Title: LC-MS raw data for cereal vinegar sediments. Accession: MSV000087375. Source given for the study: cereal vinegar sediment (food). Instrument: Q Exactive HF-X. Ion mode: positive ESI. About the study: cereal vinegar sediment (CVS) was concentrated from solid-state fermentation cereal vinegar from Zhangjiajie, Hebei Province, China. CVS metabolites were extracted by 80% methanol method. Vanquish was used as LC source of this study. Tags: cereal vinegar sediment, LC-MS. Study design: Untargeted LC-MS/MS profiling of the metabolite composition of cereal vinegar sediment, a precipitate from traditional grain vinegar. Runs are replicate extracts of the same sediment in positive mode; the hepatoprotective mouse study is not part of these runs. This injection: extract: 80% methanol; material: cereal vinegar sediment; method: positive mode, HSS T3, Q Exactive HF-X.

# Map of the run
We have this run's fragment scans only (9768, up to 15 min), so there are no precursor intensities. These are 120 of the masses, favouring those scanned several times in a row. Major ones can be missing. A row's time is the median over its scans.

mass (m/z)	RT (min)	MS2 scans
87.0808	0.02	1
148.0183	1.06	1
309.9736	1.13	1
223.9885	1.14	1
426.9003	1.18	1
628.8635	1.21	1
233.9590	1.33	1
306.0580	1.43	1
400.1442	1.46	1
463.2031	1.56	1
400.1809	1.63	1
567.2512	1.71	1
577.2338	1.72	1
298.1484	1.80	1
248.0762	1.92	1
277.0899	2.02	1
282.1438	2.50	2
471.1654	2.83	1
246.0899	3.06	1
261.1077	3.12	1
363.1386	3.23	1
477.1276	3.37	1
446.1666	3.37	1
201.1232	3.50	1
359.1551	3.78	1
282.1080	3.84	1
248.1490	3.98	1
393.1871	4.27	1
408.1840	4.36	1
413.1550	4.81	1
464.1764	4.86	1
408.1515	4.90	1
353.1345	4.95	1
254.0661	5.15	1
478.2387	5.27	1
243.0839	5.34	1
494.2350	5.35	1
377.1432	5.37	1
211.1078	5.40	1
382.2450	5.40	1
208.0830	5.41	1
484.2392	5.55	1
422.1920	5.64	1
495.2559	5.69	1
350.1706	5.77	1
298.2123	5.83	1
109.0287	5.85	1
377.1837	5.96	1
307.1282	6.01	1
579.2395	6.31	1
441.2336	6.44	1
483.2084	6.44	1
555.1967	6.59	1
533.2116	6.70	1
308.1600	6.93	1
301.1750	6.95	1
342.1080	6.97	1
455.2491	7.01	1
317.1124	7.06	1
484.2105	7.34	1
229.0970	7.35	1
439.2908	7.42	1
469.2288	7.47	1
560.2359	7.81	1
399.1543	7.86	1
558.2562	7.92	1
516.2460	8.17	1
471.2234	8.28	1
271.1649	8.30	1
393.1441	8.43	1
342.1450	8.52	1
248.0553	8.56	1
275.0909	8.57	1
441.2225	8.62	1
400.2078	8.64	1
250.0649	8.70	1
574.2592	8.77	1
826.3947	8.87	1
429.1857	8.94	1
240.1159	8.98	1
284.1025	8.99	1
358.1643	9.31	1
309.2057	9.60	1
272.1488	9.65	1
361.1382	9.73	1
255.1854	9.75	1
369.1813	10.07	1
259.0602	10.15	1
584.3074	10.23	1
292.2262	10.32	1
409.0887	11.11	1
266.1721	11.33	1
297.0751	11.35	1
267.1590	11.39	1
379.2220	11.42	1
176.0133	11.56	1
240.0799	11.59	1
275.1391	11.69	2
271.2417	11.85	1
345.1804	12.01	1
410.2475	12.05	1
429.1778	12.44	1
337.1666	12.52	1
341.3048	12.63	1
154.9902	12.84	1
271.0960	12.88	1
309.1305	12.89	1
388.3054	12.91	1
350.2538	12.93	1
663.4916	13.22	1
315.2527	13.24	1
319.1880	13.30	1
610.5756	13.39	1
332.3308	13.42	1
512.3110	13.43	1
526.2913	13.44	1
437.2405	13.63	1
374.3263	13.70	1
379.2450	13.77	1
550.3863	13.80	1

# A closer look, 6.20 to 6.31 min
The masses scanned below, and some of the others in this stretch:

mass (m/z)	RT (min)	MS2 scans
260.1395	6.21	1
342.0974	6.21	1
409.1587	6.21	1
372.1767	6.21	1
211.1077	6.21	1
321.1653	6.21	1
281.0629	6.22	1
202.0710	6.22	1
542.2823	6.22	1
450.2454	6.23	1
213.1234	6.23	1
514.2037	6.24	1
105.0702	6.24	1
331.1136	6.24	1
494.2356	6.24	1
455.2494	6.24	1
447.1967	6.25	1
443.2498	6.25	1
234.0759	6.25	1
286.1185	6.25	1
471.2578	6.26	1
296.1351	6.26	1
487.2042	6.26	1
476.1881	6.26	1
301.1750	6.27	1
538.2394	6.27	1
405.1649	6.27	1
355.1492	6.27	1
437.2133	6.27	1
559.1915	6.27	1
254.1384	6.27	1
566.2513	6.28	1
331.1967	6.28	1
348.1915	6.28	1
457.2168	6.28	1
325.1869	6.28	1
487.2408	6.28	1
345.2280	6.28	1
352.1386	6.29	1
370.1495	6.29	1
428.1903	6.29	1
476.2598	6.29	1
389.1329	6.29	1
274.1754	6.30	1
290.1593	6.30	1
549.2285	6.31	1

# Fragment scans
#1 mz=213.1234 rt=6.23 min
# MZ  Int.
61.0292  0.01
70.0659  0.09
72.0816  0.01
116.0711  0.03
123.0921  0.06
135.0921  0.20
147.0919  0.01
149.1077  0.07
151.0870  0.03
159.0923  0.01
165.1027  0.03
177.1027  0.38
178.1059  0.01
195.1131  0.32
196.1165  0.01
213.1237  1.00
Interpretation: Composition C10H17N2O3+; not identified further. Estimated probability 1.00. Class: Diazines.
Peaks:
  70.0659 C4H8N+
  116.0711 C5H10NO2+ loss of C5H7NO
  123.0921 C7H11N2+ loss of C3H6O3
  135.0921 C8H11N2+ loss of C2H6O3
  149.1077 C9H13N2+ loss of CH2O2 + H2O
  151.0870 C8H11N2O+ loss of C2H6O2
  165.1027 C9H13N2O+ loss of CH4O2
  177.1027 C10H13N2O+ loss of 2 H2O
  195.1131 C10H15N2O2+ loss of H2O
  213.1237 C10H17N2O3+ precursor

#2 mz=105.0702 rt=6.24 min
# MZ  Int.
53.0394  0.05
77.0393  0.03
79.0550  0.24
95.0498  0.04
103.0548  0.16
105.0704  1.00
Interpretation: Composition C8H9+; not identified further. Possibly formed in the source. Estimated probability 1.00.
Peaks:
  53.0394 C4H5+ loss of C4H4
  77.0393 C6H5+ loss of C2H4
  79.0550 C6H7+ loss of C2H2
  105.0704 C8H9+ precursor

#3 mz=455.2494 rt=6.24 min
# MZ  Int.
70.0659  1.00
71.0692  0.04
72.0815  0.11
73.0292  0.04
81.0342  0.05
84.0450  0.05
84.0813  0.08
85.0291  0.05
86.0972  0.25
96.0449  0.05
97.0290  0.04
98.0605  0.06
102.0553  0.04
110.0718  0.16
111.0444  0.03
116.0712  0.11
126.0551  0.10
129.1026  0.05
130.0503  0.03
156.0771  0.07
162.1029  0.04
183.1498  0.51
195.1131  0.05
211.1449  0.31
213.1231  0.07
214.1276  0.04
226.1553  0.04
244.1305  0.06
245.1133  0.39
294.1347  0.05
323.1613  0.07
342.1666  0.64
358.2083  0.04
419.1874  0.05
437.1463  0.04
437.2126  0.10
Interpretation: Likely formula C21H34N4O7 ([M+H]+, ion C21H35N4O7+). Estimated probability 1.00. Class: Polypeptides.
Peaks:
  70.0659 C4H8N+
  72.0815 C4H10N+
  81.0342 C5H5O+
  84.0450 C4H6NO+
  84.0813 C5H10N+
  85.0291 C4H5O2+
  86.0972 C5H12N+
  96.0449 C5H6NO+
  97.0290 C5H5O2+
  98.0605 C5H8NO+
  102.0553 C4H8NO2+
  110.0718 C5H8N3+
  116.0712 C5H10NO2+
  126.0551 C6H8NO2+
  129.1026 C6H13N2O+
  156.0771 C6H10N3O2+
  183.1498 C10H19N2O+
  195.1131 C10H15N2O2+
  211.1449 C11H19N2O2+
  244.1305 C10H18N3O4+
  245.1133 C10H17N2O5+
  294.1347 C15H20NO5+
  323.1613 C16H23N2O5+
  342.1666 C15H24N3O6+

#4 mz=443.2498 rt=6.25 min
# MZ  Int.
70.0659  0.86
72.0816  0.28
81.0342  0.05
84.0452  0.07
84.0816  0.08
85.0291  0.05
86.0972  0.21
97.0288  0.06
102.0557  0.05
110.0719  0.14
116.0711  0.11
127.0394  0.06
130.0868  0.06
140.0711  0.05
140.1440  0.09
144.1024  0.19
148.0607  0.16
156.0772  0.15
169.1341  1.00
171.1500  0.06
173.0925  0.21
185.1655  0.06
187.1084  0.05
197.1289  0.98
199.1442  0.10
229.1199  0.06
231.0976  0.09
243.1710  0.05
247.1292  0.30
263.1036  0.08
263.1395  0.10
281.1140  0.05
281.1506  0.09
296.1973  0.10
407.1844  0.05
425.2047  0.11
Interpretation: Likely formula C20H34N4O7 ([M+H]+, ion C20H35N4O7+). Estimated probability 0.98.
Peaks:
  70.0659 C4H8N+
  72.0816 C4H10N+
  81.0342 C5H5O+
  84.0452 C4H6NO+
  84.0816 C5H10N+
  85.0291 C4H5O2+
  86.0972 C5H12N+
  97.0288 C5H5O2+
  102.0557 C4H8NO2+
  110.0719 C5H8N3+
  116.0711 C5H10NO2+
  127.0394 C6H7O3+
  130.0868 C6H12NO2+
  140.0711 C7H10NO2+
  140.1440 C9H18N+
  144.1024 C7H14NO2+
  148.0607 C5H10NO4+
  156.0772 C6H10N3O2+
  169.1341 C9H17N2O+
  171.1500 C9H19N2O+
  173.0925 C7H13N2O3+
  185.1655 C10H21N2O+
  187.1084 C8H15N2O3+
  197.1289 C10H17N2O2+
  199.1442 C10H19N2O2+
  229.1199 C10H17N2O4+
  231.0976 C9H15N2O5+
  243.1710 C12H23N2O3+
  247.1292 C10H19N2O5+
  263.1395 C14H19N2O3+
  281.1140 C13H17N2O5+
  281.1506 C14H21N2O4+
  296.1973 C15H26N3O3+

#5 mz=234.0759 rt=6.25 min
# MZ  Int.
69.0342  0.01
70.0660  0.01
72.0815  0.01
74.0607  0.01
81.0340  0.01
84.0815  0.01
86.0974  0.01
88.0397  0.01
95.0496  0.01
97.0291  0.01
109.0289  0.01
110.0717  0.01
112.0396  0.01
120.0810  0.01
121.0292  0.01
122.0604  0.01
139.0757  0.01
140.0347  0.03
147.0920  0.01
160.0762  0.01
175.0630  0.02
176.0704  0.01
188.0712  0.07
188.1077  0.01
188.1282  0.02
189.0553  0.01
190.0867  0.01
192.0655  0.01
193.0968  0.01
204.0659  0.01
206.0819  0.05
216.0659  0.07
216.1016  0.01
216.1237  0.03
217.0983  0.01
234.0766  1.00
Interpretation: Likely formula C12H11NO4 ([M+H]+, ion C12H12NO4+). Estimated probability 0.71.
Peaks:
  69.0342 C4H5O+
  70.0660 C4H8N+
  81.0340 C5H5O+
  88.0397 C3H6NO2+
  95.0496 C6H7O+
  97.0291 C5H5O2+
  109.0289 C6H5O2+
  112.0396 C5H6NO2+
  120.0810 C8H10N+
  121.0292 C7H5O2+
  122.0604 C7H8NO+
  140.0347 C6H6NO3+ loss of C6H6O
  160.0762 C10H10NO+ loss of C2H2O3
  175.0630 C10H9NO2+•
  176.0704 C10H10NO2+ loss of C2H2O2
  188.0712 C11H10NO2+ loss of CH2O2
  189.0553 C11H9O3+ loss of CH3NO
  190.0867 C11H12NO2+ loss of CO2
  192.0655 C10H10NO3+ loss of C2H2O
  204.0659 C11H10NO3+ loss of CH2O
  206.0819 C11H12NO3+ loss of CO
  216.0659 C12H10NO3+ loss of H2O
  234.0766 C12H12NO4+ precursor

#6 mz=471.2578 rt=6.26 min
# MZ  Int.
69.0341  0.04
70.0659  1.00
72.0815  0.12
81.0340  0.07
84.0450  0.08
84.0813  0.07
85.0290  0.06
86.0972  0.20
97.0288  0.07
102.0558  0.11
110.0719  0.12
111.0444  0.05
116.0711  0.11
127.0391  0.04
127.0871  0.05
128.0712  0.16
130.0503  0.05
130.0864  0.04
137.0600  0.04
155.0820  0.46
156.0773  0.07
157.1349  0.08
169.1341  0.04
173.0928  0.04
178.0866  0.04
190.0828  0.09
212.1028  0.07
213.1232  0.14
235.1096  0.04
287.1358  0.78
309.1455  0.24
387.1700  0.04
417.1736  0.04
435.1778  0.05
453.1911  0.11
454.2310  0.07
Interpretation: Small ions: 156.0773 C6H10N3O2+, 155.0820 C7H11N2O2+, 130.0503 C5H8NO3+, 128.0712 C6H10NO2+, 127.0871 C6H11N2O+, 116.0711 C5H10NO2+, 110.0719 C5H8N3+, 102.0558 C4H8NO2+, 97.0288 C5H5O2+, 86.0972 C5H12N+, 85.0290 C4H5O2+, 84.0813 C5H10N+, 84.0450 C4H6NO+, 81.0340 C5H5O+, 72.0815 C4H10N+, 70.0659 C4H8N+. Commonly read as 86.0972 (leucine or isoleucine immonium), 70.0659 (proline immonium), though other structures fit. Formula candidates: C23H36N4NaO5+ 0.08.

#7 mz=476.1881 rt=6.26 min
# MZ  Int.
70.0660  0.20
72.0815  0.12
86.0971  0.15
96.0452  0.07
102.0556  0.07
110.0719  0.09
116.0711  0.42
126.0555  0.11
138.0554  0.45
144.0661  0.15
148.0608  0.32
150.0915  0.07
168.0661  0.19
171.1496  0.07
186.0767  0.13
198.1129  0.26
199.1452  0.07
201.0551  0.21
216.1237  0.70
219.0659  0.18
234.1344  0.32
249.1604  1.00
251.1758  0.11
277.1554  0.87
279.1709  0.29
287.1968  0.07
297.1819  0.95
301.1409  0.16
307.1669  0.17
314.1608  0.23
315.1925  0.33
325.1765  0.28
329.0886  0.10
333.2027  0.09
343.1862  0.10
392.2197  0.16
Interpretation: Small ions: 171.1496 C9H19N2O+, 168.0661 C8H10NO3+, 150.0915 C9H12NO+, 144.0661 C6H10NO3+, 138.0554 C7H8NO2+, 126.0555 C6H8NO2+, 116.0711 C5H10NO2+, 110.0719 C5H8N3+, 102.0556 C4H8NO2+, 96.0452 C5H6NO+, 86.0971 C5H12N+, 72.0815 C4H10N+. Formula candidates: C20H34N3O6S2+ 0.40; C19H30N3O11+ 0.16.

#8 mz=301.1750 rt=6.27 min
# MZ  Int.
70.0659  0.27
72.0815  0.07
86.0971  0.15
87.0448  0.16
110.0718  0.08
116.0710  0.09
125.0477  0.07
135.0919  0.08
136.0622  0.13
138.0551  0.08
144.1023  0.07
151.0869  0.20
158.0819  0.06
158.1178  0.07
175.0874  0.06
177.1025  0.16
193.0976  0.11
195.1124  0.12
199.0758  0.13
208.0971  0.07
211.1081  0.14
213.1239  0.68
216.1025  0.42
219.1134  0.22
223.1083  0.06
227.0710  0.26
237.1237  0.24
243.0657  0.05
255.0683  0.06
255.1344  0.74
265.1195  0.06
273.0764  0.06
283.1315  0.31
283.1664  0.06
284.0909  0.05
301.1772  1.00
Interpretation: Best ion formula, uncertain: C14H25N2O5+. A better scan would help confirm this. Estimated probability 0.66.
Peaks:
  70.0659 C4H8N+
  72.0815 C4H10N+
  86.0971 C5H12N+
  87.0448 C4H7O2+
  116.0710 C5H10NO2+
  135.0919 C8H11N2+
  138.0551 C7H8NO2+
  144.1023 C7H14NO2+
  151.0869 C8H11N2O+
  158.0819 C7H12NO3+
  158.1178 C8H16NO2+
  208.0971 C11H14NO3+
  211.1081 C10H15N2O3+ loss of C4H10O2
  213.1239 C10H17N2O3+ loss of C4H8O2
  216.1025 C13H14NO2+
  219.1134 C12H15N2O2+
  223.1083 C11H15N2O3+
  237.1237 C12H17N2O3+
  255.1344 C12H19N2O4+ loss of C2H6O
  283.1664 C14H23N2O4+ loss of H2O
  301.1772 C14H25N2O5+ precursor

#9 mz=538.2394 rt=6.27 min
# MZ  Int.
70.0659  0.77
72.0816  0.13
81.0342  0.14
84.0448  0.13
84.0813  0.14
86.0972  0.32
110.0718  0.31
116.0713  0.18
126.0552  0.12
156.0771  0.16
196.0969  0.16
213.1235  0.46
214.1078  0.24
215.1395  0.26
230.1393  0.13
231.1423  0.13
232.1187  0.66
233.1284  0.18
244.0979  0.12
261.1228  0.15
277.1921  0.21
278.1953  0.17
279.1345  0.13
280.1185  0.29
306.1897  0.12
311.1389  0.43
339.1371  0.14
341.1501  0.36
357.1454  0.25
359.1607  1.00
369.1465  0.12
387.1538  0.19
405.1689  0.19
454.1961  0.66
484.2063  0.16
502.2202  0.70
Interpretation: Likely formula C25H35N3O10 ([M+H]+, ion C25H36N3O10+). A better scan would help confirm this. Estimated probability 0.92.
Peaks:
  70.0659 C4H8N+
  72.0816 C4H10N+
  81.0342 C5H5O+
  84.0448 C4H6NO+
  84.0813 C5H10N+
  86.0972 C5H12N+
  110.0718 C5H8N3+
  116.0713 C5H10NO2+
  126.0552 C6H8NO2+
  156.0771 C6H10N3O2+
  196.0969 C10H14NO3+
  213.1235 C10H17N2O3+
  214.1078 C10H16NO4+
  215.1395 C10H19N2O3+
  230.1393 C11H20NO4+
  232.1187 C10H18NO5+
  244.0979 C14H14NO3+
  277.1921 C16H25N2O2+
  279.1345 C14H19N2O4+
  280.1185 C14H18NO5+
  341.1501 C19H21N2O4+
  357.1454 C19H21N2O5+
  359.1607 C19H23N2O5+
  387.1538 C17H25NO9+•
  405.1689 C23H23N3O4+•
  454.1961 C21H30N2O9+•
  484.2063 C22H32N2O10+•
  502.2202 C25H32N3O8+ loss of 2 H2O

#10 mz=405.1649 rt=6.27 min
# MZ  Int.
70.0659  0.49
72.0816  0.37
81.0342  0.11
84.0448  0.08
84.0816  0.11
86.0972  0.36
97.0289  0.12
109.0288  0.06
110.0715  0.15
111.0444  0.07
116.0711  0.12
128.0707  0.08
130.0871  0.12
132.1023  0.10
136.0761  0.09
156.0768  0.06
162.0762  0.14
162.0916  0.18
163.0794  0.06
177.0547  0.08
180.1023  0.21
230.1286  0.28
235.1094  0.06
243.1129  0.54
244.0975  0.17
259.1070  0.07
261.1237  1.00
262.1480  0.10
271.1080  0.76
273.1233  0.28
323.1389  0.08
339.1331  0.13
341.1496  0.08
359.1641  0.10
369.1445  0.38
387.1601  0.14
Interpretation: Losses from the precursor: 2 H2O to 369.1445, C5H8O4 to 273.1233, C6H10O5 to 243.1129. Small ions: 162.0916 C10H12NO+, 136.0761 C8H10NO+, 132.1023 C6H14NO2+, 130.0871 C6H12NO2+, 128.0707 C6H10NO2+, 116.0711 C5H10NO2+, 111.0444 C6H7O2+, 110.0715 C5H8N3+, 109.0288 C6H5O2+, 97.0289 C5H5O2+, 86.0972 C5H12N+, 84.0816 C5H10N+, 84.0448 C4H6NO+, 81.0342 C5H5O+, 72.0816 C4H10N+, 70.0659 C4H8N+. Commonly read as 110.0715 (histidine immonium), 86.0972 (leucine or isoleucine immonium), 70.0659 (proline immonium), though other structures fit.

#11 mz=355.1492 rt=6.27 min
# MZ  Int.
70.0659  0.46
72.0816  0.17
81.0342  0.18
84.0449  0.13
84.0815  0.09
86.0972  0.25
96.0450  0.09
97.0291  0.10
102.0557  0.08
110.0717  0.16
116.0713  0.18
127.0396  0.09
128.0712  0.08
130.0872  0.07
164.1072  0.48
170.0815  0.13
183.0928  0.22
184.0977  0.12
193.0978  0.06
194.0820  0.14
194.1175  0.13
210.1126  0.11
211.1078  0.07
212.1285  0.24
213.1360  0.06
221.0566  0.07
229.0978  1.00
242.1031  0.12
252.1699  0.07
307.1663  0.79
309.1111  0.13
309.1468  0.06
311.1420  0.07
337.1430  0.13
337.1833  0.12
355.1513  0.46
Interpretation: Formula candidates: C16H23N2O7+ 0.87. The first would be C16H22N2O7 as [M+H]+. Assuming C16H23N2O7+: fragment formulas: 309.1468 C15H21N2O5+, 242.1031 C11H16NO5+, 229.0978 C13H13N2O2+, 221.0566 C10H9N2O4+, 212.1285 C11H18NO3+, 211.1078 C10H15N2O3+, 210.1126 C11H16NO3+, 194.1175 C11H16NO2+, 194.0820 C10H12NO3+, 193.0978 C10H13N2O2+, 184.0977 C9H14NO3+, 183.0928 C12H11N2+, 170.0815 C8H12NO3+, 164.1072 C10H14NO+, 130.0872 C6H12NO2+, 128.0712 C6H10NO2+, 127.0396 C6H7O3+, 116.0713 C5H10NO2+, 102.0557 C4H8NO2+, 97.0291 C5H5O2+, 96.0450 C5H6NO+, 86.0972 C5H12N+, 84.0815 C5H10N+, 84.0449 C4H6NO+, 81.0342 C5H5O+, 72.0816 C4H10N+, 70.0659 C4H8N+.

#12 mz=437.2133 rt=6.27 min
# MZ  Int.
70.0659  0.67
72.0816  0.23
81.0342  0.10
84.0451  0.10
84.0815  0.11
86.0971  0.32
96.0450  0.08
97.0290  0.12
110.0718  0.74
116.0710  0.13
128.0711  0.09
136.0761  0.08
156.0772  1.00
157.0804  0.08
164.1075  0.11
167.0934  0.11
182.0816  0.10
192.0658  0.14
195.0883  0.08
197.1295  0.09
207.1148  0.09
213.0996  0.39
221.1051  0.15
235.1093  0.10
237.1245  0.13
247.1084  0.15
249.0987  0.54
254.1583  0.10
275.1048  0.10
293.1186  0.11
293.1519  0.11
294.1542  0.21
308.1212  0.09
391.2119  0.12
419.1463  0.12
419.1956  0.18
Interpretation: Best ion formula, uncertain: C19H29N6O6+. A better scan would help confirm this. Estimated probability 0.71.
Peaks:
  70.0659 C4H8N+
  72.0816 C4H10N+
  81.0342 C5H5O+
  84.0451 C4H6NO+
  84.0815 C5H10N+
  86.0971 C5H12N+
  96.0450 C5H6NO+
  97.0290 C5H5O2+
  110.0718 C5H8N3+
  116.0710 C5H10NO2+
  128.0711 C6H10NO2+
  136.0761 C8H10NO+
  156.0772 C6H10N3O2+
  164.1075 C10H14NO+
  167.0934 C7H11N4O+
  182.0816 C9H12NO3+
  192.0658 C10H10NO3+
  195.0883 C8H11N4O2+
  197.1295 C10H17N2O2+
  213.0996 C8H13N4O3+
  221.1051 C10H13N4O2+
  235.1093 C12H15N2O3+
  237.1245 C12H17N2O3+
  247.1084 C13H15N2O3+
  249.0987 C11H13N4O3+
  293.1519 C16H17N6+

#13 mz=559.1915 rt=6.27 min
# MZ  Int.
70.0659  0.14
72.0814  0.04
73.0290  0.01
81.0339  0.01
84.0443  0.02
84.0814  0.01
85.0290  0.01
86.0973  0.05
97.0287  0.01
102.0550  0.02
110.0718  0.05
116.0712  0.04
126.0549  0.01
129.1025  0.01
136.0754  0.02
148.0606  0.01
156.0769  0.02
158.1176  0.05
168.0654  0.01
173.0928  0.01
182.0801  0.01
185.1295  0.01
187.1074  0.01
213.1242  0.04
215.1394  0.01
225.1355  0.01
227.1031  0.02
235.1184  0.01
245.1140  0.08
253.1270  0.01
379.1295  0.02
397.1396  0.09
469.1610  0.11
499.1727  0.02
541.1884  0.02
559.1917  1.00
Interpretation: Losses from the precursor: C2H4O2 to 499.1727, C6H10O5 to 397.1396, C6H12O6 to 379.1295. Small ions: 173.0928 C7H13N2O3+, 156.0769 C6H10N3O2+, 129.1025 C6H13N2O+, 116.0712 C5H10NO2+, 110.0718 C5H8N3+, 102.0550 C4H8NO2+, 97.0287 C5H5O2+, 86.0973 C5H12N+, 85.0290 C4H5O2+, 84.0814 C5H10N+, 84.0443 C4H6NO+, 81.0339 C5H5O+, 73.0290 C3H5O2+, 72.0814 C4H10N+, 70.0659 C4H8N+. Commonly read as 110.0718 (histidine immonium), 86.0973 (leucine or isoleucine immonium), 70.0659 (proline immonium), though other structures fit.

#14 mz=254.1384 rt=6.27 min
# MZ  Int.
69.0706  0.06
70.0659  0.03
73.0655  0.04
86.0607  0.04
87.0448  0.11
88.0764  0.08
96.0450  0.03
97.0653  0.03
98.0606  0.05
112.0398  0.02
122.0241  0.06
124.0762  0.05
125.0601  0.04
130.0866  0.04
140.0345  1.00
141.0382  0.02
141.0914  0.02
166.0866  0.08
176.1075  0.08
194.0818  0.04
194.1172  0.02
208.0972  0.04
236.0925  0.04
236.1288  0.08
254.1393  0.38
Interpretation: Likely formula C13H19NO4 ([M+H]+, ion C13H20NO4+). Estimated probability 0.96.
Peaks:
  69.0706 C5H9+
  73.0655 C4H9O+
  86.0607 C4H8NO+
  87.0448 C4H7O2+
  88.0764 C4H10NO+
  98.0606 C5H8NO+
  122.0241 C6H4NO2+
  124.0762 C7H10NO+
  140.0345 C6H6NO3+
  166.0866 C9H12NO2+ loss of C4H8O2
  176.1075 C11H14NO+ loss of C2H6O3
  194.0818 C10H12NO3+ loss of C3H8O
  236.1288 C13H18NO3+ loss of H2O
  254.1393 C13H20NO4+ precursor

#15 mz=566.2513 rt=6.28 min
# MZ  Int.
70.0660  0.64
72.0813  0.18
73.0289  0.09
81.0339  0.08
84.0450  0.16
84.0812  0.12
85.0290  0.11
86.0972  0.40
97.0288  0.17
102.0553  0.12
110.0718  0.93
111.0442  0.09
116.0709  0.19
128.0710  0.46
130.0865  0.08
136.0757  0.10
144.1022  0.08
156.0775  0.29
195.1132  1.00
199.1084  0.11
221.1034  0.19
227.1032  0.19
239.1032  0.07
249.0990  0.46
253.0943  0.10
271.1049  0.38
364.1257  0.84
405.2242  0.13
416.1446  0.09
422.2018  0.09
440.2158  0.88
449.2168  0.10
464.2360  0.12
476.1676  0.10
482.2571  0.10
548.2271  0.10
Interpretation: Small ions: 156.0775 C6H10N3O2+, 144.1022 C7H14NO2+, 136.0757 C8H10NO+, 130.0865 C6H12NO2+, 128.0710 C6H10NO2+, 116.0709 C5H10NO2+, 111.0442 C6H7O2+, 110.0718 C5H8N3+, 102.0553 C4H8NO2+, 97.0288 C5H5O2+, 86.0972 C5H12N+, 85.0290 C4H5O2+, 84.0812 C5H10N+, 84.0450 C4H6NO+, 81.0339 C5H5O+, 73.0289 C3H5O2+, 72.0813 C4H10N+. Commonly read as 110.0718 (histidine immonium), 86.0972 (leucine or isoleucine immonium), 84.0450 (glutamate or glutamine fragment), though other structures fit.

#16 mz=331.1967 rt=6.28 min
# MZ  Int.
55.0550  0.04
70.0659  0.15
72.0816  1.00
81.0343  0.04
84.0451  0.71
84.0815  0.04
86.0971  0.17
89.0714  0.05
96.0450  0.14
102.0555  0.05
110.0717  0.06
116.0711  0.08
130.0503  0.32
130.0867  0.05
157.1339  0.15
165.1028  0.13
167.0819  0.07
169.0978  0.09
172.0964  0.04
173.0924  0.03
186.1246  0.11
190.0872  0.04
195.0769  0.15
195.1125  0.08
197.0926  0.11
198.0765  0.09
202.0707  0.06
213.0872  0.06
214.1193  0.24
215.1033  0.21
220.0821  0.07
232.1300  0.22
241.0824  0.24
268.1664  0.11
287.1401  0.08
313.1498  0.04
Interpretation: Small ions: 169.0978 C8H13N2O2+, 167.0819 C8H11N2O2+, 165.1028 C9H13N2O+, 157.1339 C8H17N2O+, 130.0867 C6H12NO2+, 130.0503 C5H8NO3+, 116.0711 C5H10NO2+, 110.0717 C5H8N3+, 96.0450 C5H6NO+, 86.0971 C5H12N+, 84.0451 C4H6NO+, 72.0816 C4H10N+, 70.0659 C4H8N+. Commonly read as 86.0971 (leucine or isoleucine immonium), 84.0451 (glutamate or glutamine fragment), though other structures fit.

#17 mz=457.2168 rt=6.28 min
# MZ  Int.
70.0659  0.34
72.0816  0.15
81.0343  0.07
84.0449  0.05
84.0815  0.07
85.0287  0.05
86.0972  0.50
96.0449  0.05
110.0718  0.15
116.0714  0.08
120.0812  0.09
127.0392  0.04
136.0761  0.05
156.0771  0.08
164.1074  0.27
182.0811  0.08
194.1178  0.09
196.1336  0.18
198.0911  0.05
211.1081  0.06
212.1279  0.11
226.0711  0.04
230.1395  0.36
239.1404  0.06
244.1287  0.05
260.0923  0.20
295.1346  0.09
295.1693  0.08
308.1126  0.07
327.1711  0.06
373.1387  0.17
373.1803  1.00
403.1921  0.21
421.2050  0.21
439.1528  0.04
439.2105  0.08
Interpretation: Best ion formula, uncertain: C21H33N2O9+. Estimated probability 0.64.
Ranked candidates for C21H32N2O9 [M+H]+:
  0.10 CCC(C)C(NC1(CO)OCC(O)C(O)C1O)C(=O)NC(Cc1ccc(O)cc1)C(=O)O
  0.90 other
Peaks:
  70.0659 C4H8N+
  72.0816 C4H10N+
  81.0343 C5H5O+
  84.0449 C4H6NO+
  84.0815 C5H10N+
  85.0287 C4H5O2+
  86.0972 C5H12N+
  96.0449 C5H6NO+
  116.0714 C5H10NO2+
  120.0812 C8H10N+
  127.0392 C6H7O3+
  136.0761 C8H10NO+
  164.1074 C10H14NO+
  182.0811 C9H12NO3+
  194.1178 C11H16NO2+
  196.1336 C11H18NO2+
  211.1081 C10H15N2O3+
  226.0711 C10H12NO5+
  230.1395 C11H20NO4+
  239.1404 C12H19N2O3+
  295.1346 C19H19O3+
  327.1711 C19H23N2O3+
  373.1387 C16H23NO9+•
  439.2105 C21H31N2O8+ loss of H2O

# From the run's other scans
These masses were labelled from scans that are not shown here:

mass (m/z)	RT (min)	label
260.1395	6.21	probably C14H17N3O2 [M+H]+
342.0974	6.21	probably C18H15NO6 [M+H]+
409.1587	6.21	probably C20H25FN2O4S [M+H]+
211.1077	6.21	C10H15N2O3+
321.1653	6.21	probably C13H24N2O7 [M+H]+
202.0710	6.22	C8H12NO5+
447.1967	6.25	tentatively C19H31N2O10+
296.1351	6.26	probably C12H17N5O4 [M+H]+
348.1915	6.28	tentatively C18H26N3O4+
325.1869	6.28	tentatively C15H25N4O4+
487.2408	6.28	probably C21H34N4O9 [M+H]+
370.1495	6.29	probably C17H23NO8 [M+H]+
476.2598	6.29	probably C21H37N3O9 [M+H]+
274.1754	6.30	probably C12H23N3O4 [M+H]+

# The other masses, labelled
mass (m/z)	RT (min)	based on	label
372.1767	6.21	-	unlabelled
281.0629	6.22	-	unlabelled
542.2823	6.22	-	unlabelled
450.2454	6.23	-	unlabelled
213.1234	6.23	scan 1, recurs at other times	C10H17N2O3+ (perhaps background, or a peak's tail)
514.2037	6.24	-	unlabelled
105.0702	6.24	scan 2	C8H9+
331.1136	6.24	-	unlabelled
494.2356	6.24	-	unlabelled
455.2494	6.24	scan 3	probably C21H34N4O7 [M+H]+
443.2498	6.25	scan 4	probably C20H34N4O7 [M+H]+
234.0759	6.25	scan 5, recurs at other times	probably C12H11NO4 [M+H]+ (perhaps background, or a peak's tail)
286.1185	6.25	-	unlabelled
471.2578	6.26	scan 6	unlabelled
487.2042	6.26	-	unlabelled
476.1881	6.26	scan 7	unlabelled
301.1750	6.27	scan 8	tentatively C14H25N2O5+
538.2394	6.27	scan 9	probably C25H35N3O10 [M+H]+
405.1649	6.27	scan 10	unlabelled
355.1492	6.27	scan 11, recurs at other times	unlabelled (perhaps background, or a peak's tail)
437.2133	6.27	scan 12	tentatively C19H29N6O6+
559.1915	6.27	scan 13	unlabelled
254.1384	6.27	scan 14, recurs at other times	probably C13H19NO4 [M+H]+ (perhaps background, or a peak's tail)
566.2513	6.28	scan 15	unlabelled
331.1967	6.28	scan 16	unlabelled
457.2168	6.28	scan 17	tentatively C21H33N2O9+
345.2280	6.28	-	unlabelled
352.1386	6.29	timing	probably [M+H-H2O]+ of the molecule that gives 370.1495 (C17H23NO8)
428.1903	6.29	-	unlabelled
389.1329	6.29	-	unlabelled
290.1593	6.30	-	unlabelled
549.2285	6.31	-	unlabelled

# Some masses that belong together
- At 6.29 min, 2 masses probably come from one molecule, C17H23NO8: 370.1495 [M+H]+ and 352.1386 [M+H-H2O]+.